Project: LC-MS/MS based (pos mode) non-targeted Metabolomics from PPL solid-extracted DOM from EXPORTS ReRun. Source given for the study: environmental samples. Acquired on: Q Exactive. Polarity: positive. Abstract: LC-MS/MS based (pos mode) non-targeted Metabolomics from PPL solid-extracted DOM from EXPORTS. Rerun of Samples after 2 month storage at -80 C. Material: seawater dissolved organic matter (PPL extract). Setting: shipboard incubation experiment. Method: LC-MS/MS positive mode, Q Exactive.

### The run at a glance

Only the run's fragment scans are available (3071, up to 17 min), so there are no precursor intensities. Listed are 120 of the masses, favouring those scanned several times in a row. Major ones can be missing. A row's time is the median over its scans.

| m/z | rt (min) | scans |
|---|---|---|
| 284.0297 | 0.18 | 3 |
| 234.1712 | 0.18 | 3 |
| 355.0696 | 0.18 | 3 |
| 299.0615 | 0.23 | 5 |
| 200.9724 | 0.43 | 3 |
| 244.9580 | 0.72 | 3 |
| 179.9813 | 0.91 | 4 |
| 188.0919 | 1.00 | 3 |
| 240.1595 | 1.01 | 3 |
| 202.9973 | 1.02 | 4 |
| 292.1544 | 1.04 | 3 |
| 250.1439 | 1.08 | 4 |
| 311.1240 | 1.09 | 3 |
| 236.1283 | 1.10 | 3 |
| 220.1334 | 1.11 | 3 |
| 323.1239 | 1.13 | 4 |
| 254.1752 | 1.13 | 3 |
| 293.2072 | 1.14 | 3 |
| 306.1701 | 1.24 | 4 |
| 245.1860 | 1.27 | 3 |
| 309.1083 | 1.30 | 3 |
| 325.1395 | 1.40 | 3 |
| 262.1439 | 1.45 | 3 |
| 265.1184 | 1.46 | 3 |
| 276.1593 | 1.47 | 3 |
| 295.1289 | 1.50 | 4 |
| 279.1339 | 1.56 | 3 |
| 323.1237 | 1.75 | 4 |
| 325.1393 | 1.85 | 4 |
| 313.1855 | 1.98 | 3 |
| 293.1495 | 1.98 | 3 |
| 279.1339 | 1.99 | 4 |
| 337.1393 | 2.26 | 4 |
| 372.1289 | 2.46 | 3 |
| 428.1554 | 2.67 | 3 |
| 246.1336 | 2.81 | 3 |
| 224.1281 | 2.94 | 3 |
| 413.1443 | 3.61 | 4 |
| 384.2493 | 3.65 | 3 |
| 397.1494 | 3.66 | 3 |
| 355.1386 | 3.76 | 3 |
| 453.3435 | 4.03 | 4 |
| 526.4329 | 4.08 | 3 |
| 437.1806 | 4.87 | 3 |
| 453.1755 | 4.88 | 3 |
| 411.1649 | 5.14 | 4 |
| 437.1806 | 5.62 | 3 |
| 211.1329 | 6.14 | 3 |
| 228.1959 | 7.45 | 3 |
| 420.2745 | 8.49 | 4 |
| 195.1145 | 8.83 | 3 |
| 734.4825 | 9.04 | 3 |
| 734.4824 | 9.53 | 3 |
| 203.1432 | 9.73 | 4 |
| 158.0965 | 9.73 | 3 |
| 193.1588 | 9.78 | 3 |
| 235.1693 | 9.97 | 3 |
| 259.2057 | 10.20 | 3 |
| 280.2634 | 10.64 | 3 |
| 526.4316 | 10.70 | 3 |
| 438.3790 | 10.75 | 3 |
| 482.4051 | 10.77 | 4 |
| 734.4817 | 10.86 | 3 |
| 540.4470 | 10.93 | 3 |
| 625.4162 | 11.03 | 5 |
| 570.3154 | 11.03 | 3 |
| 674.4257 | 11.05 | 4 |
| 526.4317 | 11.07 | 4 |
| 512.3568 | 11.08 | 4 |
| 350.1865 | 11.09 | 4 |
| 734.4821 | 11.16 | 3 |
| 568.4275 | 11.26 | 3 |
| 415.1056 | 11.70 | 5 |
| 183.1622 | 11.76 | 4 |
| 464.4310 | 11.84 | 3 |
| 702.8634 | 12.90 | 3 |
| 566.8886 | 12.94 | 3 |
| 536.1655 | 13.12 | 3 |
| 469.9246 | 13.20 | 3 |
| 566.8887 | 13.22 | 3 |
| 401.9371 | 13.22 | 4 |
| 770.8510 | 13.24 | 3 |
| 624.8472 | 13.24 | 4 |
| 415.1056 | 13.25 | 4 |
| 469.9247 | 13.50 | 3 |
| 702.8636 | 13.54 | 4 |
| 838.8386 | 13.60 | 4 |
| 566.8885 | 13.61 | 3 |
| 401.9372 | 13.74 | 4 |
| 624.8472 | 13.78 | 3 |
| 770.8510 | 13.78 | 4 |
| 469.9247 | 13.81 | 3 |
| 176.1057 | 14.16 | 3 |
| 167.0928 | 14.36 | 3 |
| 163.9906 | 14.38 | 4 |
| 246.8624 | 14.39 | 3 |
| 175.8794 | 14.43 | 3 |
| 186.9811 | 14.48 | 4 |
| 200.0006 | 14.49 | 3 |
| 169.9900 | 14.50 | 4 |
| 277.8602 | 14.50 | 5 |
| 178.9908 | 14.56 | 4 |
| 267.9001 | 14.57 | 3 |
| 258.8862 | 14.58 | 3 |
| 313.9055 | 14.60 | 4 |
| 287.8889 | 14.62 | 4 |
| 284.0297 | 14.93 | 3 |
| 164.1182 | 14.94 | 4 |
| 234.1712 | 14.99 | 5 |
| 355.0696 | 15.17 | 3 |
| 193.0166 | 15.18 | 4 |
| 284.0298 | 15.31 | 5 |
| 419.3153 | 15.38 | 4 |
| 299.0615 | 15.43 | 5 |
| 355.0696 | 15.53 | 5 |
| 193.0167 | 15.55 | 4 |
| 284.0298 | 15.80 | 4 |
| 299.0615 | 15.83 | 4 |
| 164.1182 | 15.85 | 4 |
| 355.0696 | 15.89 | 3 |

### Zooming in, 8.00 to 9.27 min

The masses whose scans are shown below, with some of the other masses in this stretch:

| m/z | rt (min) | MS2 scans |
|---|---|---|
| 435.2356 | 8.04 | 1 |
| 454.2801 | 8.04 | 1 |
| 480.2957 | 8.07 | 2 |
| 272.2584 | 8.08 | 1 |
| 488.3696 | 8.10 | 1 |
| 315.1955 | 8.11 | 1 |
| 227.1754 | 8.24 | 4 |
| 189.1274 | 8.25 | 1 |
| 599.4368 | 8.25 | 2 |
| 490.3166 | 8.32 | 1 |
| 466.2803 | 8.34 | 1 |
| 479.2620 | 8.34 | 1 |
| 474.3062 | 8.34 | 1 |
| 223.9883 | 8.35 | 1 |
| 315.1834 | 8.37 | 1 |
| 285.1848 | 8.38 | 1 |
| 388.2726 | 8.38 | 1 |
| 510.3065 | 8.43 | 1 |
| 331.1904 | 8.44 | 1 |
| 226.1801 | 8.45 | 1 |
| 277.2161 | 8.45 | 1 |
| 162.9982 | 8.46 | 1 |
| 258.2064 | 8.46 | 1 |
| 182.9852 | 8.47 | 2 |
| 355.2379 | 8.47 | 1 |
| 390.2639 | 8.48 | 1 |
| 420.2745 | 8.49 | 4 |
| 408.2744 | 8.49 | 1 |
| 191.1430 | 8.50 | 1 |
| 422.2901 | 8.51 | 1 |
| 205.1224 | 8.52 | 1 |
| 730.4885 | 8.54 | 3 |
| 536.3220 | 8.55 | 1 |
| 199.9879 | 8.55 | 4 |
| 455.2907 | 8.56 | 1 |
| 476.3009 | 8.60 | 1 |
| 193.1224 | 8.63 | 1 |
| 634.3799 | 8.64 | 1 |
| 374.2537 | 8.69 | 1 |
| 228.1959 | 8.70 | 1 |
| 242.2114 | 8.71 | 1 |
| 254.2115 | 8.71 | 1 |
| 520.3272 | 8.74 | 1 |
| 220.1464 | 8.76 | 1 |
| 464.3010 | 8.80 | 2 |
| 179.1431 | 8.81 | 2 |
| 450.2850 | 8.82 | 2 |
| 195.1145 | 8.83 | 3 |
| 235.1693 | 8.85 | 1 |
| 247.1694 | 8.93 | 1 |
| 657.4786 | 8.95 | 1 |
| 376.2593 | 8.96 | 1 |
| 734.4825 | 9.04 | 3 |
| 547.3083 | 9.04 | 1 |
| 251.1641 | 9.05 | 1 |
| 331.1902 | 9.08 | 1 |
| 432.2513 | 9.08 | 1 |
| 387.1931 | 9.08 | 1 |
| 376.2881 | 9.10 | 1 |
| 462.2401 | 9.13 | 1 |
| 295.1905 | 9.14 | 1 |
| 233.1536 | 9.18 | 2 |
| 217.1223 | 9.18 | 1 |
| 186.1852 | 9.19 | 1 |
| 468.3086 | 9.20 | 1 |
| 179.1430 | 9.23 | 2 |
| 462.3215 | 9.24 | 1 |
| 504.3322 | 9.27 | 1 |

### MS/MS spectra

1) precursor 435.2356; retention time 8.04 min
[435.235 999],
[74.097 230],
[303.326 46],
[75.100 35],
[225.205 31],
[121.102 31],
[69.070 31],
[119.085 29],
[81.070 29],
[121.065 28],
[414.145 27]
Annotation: Low-mass fragments fit 121.102 C9H13+, 121.065 C8H9O+, 81.070 C6H9+, 74.097 C4H12N+, 69.070 C5H9+. No confident formula. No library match.

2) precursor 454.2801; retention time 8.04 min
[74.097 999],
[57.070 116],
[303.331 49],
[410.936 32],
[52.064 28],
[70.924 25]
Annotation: Tentative composition C24H40NO7+. This scan alone may not settle the call.
Fragment ions:
  m/z 74.097 C4H12N+
  m/z 57.070 C4H9+

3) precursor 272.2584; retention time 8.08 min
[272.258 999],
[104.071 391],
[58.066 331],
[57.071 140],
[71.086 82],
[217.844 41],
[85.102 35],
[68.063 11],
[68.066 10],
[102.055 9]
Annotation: [M+H]+ of C16H33NO2; probably 2-(Dodecyldimethylammonio)acetate, CCCCCCCCCCCC[N+](C)(C)CC(=O)[O-] or a near isomer.
Fragment ions:
  m/z 272.258 C16H34NO2+ (precursor)
  m/z 104.071 C4H10NO2+
  m/z 85.102 C6H13+
  m/z 71.086 C5H11+
  m/z 58.066 C3H8N+
  m/z 57.071 C4H9+

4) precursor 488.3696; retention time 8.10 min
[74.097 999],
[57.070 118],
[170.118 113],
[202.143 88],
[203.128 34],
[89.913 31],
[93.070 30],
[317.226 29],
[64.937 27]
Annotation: Low-mass fragments fit 170.118 C9H16NO2+, 74.097 C4H12N+, 57.070 C4H9+. Ranked ion formulas (unconfirmed): C25H50N3O6+, score 0.43. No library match.

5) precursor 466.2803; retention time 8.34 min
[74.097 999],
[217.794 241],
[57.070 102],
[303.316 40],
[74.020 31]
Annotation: Low-mass fragments fit 74.097 C4H12N+, 57.070 C4H9+. Ranked ion formulas (unconfirmed): C25H40NO7+, score 0.44. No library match.

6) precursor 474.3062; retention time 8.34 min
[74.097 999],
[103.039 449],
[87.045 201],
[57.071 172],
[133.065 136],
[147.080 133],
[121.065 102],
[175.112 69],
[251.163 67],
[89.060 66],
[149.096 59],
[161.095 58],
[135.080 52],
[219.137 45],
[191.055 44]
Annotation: Tentative composition C24H44NO8+.
Fragment ions:
  m/z 191.055 C7H11O6+
  m/z 175.112 C12H15O+
  m/z 149.096 C10H13O+
  m/z 147.080 C10H11O+
  m/z 135.080 C9H11O+
  m/z 133.065 C9H9O+
  m/z 121.065 C8H9O+
  m/z 103.039 C4H7O3+
  m/z 89.060 C4H9O2+
  m/z 87.045 C4H7O2+
  m/z 57.071 C4H9+

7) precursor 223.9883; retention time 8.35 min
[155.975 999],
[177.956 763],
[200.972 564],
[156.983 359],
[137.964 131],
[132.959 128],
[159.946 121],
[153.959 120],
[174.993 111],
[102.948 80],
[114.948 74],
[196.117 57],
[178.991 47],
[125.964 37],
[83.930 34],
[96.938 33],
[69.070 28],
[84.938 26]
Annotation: Likely inorganic or metal-containing ion.

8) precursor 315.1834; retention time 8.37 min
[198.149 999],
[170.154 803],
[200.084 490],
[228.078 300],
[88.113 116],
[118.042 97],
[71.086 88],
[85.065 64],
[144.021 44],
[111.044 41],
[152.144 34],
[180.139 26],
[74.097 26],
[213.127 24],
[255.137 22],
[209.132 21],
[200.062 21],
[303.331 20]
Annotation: Low-mass fragments fit 88.113 C5H14N+, 85.065 C5H9O+, 71.086 C5H11+. No confident formula. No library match.

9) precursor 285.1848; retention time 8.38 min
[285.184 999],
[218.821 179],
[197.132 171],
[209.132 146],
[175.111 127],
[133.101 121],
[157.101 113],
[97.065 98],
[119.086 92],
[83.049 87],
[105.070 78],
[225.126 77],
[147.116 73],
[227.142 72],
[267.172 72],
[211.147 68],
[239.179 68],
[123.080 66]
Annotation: Composition C19H25O2+; not identified further.
Ranked candidates:
  25% Androsta-4,6-diene-3,17-dione, CC12CCC3C(C=CC4=CC(=O)CCC43C)C1CCC2=O as [M+H]+
  4% 6beta-hydroxyandrost-4-ene-3,17-dione, CC12CCC3C(CC(O)C4=CC(=O)CCC43C)C1CCC2=O as [M+H-H2O]+
  3% CC12CCC3C4(C)CCC(=O)C=C4CCC3(O)C1CCC2=O as [M+H-H2O]+
  68% not listed
Fragment ions:
  m/z 285.184 C19H25O2+ (precursor)
  m/z 239.179 C18H23+ loss of CH2O2
  m/z 209.132 C16H17+ loss of C3H8O2
  m/z 175.111 C12H15O+
  m/z 147.116 C11H15+
  m/z 133.101 C10H13+
  m/z 123.080 C8H11O+
  m/z 119.086 C9H11+
  m/z 105.070 C8H9+
  m/z 97.065 C6H9O+
  m/z 83.049 C5H7O+

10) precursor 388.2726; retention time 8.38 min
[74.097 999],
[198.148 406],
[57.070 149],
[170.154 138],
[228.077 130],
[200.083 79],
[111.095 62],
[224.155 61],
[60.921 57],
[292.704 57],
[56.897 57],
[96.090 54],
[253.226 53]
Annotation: Low-mass fragments fit 74.097 C4H12N+, 57.070 C4H9+. No confident formula. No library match.

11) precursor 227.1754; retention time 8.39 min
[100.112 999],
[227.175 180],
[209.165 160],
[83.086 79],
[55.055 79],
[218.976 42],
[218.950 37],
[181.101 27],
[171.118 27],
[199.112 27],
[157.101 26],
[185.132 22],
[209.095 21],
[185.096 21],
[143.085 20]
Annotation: Likely formula C12H22N2O2 ([M+H]+, ion C12H23N2O2+).
Ranked candidates for C12H22N2O2 [M+H]+:
  36% 1,8-diazacyclotetradecane-2,7-dione, O=C1CCCCC(=O)NCCCCCCN1
  64% not listed
Fragment ions:
  m/z 227.175 C12H23N2O2+ (precursor)
  m/z 209.165 C12H21N2O+ loss of H2O
  m/z 100.112 C6H14N+
  m/z 83.086 C6H11+
  m/z 55.055 C4H7+

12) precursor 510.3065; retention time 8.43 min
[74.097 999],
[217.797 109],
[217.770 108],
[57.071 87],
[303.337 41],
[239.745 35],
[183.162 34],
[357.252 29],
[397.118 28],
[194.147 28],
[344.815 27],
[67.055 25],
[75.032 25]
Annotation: Low-mass fragments fit 74.097 C4H12N+. Ranked ion formulas (unconfirmed): C27H44NO8+, score 0.18. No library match.

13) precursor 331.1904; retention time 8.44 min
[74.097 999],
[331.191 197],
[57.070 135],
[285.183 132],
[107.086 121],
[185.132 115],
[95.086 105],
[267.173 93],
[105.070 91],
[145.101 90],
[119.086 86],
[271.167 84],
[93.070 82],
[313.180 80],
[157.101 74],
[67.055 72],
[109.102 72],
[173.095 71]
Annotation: Composition C20H27O4+; not identified further. Much of the strong signal is not assigned to this ion.

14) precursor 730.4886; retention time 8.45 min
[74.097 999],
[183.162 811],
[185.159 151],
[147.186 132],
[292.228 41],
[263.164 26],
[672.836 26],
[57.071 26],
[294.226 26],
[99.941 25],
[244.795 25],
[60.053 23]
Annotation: Low-mass fragments fit 74.097 C4H12N+. Ranked ion formulas (unconfirmed): C42H68NO9+, score 0.45. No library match.

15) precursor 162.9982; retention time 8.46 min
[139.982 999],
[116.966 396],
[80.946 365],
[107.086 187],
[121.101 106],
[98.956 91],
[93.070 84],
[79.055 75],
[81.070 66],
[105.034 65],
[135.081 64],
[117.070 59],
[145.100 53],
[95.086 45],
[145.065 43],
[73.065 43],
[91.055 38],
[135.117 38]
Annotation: Likely inorganic or metal-containing ion. This scan alone may not settle the call.

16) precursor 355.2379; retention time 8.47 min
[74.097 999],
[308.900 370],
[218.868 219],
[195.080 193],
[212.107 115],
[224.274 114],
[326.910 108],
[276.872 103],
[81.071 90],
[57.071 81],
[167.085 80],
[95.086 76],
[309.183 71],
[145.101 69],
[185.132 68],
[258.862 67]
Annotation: Composition C22H31N2O2+; not identified further. This scan alone may not settle the call.
Fragment ions:
  m/z 212.107 C14H14NO+
  m/z 185.132 C14H17+
  m/z 167.085 C13H11+
  m/z 145.101 C11H13+
  m/z 95.086 C7H11+
  m/z 81.071 C6H9+
  m/z 74.097 C4H12N+
  m/z 57.071 C4H9+

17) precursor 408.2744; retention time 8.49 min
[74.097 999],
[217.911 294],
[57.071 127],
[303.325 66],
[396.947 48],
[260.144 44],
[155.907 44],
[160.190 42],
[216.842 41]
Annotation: Tentative composition C23H38NO5+. This scan alone may not settle the call.
Fragment ions:
  m/z 74.097 C4H12N+
  m/z 57.071 C4H9+

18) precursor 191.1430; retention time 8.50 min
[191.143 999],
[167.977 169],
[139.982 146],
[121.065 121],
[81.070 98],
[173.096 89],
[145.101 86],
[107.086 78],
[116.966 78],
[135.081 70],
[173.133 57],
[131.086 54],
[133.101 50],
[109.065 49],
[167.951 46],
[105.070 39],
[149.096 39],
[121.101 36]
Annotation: Composition C13H19O+; not identified further.
Fragment ions:
  m/z 191.143 C13H19O+ (precursor)
  m/z 173.133 C13H17+ loss of H2O
  m/z 149.096 C10H13O+ loss of C3H6
  m/z 145.101 C11H13+ loss of C2H6O
  m/z 135.081 C9H11O+ loss of C4H8
  m/z 133.101 C10H13+ loss of C3H6O
  m/z 131.086 C10H11+ loss of C3H8O
  m/z 121.101 C9H13+ loss of C4H6O
  m/z 121.065 C8H9O+ loss of C5H10
  m/z 109.065 C7H9O+ loss of C6H10
  m/z 107.086 C8H11+ loss of C5H8O
  m/z 105.070 C8H9+ loss of C5H10O
  m/z 81.070 C6H9+

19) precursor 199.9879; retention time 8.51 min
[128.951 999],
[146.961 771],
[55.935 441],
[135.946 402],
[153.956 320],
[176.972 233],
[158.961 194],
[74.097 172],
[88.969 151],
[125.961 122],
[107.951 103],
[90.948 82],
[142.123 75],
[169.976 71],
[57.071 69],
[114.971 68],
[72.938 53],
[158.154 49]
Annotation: Likely inorganic or metal-containing ion.

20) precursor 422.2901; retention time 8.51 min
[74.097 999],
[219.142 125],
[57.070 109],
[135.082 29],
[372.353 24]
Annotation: Tentative composition C24H40NO5+.
Fragment ions:
  m/z 74.097 C4H12N+
  m/z 57.070 C4H9+

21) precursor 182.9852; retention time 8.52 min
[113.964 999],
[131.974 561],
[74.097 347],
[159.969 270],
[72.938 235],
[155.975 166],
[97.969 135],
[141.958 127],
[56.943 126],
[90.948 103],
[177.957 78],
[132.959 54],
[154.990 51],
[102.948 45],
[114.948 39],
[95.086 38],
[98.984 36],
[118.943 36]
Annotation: Likely inorganic or metal-containing ion.

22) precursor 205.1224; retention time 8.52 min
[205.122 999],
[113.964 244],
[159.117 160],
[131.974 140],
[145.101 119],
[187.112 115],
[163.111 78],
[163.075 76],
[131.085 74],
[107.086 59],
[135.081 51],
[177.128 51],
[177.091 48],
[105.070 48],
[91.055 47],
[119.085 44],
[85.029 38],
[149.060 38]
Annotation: Composition C13H17O2+; not identified further.
Fragment ions:
  m/z 205.122 C13H17O2+ (precursor)
  m/z 187.112 C13H15O+ loss of H2O
  m/z 177.128 C12H17O+ loss of CO
  m/z 177.091 C11H13O2+ loss of C2H4
  m/z 163.111 C11H15O+ loss of C2H2O
  m/z 163.075 C10H11O2+ loss of C3H6
  m/z 159.117 C12H15+ loss of CH2O2
  m/z 149.060 C9H9O2+ loss of C4H8
  m/z 145.101 C11H13+ loss of C2H4O2
  m/z 135.081 C9H11O+ loss of C4H6O
  m/z 131.085 C10H11+ loss of C3H6O2
  m/z 119.085 C9H11+ loss of C4H6O2
  m/z 107.086 C8H11+ loss of C5H6O2
  m/z 105.070 C8H9+
  m/z 91.055 C7H7+
  m/z 85.029 C4H5O2+

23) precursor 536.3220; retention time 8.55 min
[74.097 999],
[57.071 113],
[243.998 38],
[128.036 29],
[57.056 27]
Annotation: Low-mass fragments fit 74.097 C4H12N+, 57.071 C4H9+. No confident formula. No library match.

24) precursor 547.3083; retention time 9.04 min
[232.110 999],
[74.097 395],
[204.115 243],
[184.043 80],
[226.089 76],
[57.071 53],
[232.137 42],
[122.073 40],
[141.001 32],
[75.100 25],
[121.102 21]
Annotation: Low-mass fragments fit 74.097 C4H12N+, 57.071 C4H9+. No confident formula. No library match.

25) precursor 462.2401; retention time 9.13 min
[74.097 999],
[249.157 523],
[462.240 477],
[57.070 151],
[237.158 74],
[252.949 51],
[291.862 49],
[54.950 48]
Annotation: Low-mass fragments fit 74.097 C4H12N+, 57.070 C4H9+. Ranked ion formulas (unconfirmed): C25H37NO5P+, score 0.29. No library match.

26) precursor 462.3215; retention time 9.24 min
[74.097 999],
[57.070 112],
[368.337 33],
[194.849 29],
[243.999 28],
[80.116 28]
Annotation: Tentative composition C27H44NO5+.
Fragment ions:
  m/z 74.097 C4H12N+
  m/z 57.070 C4H9+

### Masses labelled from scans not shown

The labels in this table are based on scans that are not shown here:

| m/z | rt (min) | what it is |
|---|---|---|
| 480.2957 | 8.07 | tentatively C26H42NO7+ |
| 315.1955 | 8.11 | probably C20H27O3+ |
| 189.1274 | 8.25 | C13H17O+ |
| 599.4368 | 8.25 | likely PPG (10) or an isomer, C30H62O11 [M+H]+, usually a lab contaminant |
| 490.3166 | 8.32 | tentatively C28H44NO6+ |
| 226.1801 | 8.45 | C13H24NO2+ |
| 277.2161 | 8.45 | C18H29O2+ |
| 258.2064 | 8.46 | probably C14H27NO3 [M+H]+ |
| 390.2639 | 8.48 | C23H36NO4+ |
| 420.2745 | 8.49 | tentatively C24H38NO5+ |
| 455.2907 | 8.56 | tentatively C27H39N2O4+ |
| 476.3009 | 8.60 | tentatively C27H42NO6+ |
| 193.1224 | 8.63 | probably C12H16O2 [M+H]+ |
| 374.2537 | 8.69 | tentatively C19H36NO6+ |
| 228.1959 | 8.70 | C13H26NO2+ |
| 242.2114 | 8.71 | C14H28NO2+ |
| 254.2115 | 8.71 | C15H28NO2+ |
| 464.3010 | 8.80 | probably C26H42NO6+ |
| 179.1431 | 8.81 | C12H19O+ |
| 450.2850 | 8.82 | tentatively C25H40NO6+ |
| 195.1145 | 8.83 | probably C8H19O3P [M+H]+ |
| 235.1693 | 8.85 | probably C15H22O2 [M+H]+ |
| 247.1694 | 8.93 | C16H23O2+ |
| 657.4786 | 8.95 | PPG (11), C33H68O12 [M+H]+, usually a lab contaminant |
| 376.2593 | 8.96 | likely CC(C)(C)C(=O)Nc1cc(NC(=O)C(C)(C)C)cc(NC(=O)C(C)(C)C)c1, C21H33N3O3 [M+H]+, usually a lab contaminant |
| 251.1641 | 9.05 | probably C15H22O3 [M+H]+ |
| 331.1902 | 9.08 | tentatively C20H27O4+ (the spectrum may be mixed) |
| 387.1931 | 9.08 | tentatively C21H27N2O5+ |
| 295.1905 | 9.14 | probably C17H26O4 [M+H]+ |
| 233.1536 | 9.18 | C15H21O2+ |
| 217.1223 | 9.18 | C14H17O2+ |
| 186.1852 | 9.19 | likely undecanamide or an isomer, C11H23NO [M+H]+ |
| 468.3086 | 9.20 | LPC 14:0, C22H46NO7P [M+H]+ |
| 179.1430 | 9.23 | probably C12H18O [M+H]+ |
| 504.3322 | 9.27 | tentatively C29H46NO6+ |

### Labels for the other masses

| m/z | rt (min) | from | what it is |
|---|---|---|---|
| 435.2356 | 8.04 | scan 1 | not assigned |
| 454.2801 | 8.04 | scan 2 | tentatively C24H40NO7+ |
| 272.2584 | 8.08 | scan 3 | likely 2-(Dodecyldimethylammonio)acetate or an isomer, C16H33NO2 [M+H]+, usually a lab contaminant |
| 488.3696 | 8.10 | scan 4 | not assigned |
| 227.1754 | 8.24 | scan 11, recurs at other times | probably C12H22N2O2 [M+H]+ (perhaps background, or a peak's tail) |
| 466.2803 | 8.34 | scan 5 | not assigned |
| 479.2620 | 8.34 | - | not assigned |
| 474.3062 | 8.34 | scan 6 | tentatively C24H44NO8+ |
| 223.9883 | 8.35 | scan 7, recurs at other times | probably an inorganic or metal-containing ion (perhaps background, or a peak's tail) |
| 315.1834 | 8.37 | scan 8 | not assigned |
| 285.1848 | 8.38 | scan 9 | C19H25O2+ |
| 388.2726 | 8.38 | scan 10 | not assigned |
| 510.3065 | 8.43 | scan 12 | not assigned |
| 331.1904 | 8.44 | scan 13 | probably C20H27O4+ (the spectrum may be mixed) |
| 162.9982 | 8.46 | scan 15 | probably an inorganic or metal-containing ion |
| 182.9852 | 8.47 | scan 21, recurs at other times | probably an inorganic or metal-containing ion (perhaps background, or a peak's tail) |
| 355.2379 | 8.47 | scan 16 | probably C22H31N2O2+ |
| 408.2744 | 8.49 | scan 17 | tentatively C23H38NO5+ |
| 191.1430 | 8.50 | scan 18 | C13H19O+ |
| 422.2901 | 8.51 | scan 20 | tentatively C24H40NO5+ |
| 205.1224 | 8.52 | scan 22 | C13H17O2+ |
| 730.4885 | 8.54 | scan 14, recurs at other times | not assigned (perhaps background, or a peak's tail) |
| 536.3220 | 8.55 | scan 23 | not assigned |
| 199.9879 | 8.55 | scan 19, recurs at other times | probably an inorganic or metal-containing ion (perhaps background, or a peak's tail) |
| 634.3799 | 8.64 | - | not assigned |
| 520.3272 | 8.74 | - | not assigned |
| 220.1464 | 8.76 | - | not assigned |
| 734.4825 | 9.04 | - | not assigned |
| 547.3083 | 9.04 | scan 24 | not assigned |
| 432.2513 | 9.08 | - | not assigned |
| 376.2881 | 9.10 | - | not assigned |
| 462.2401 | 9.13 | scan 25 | not assigned |
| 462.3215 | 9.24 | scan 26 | tentatively C27H44NO5+ |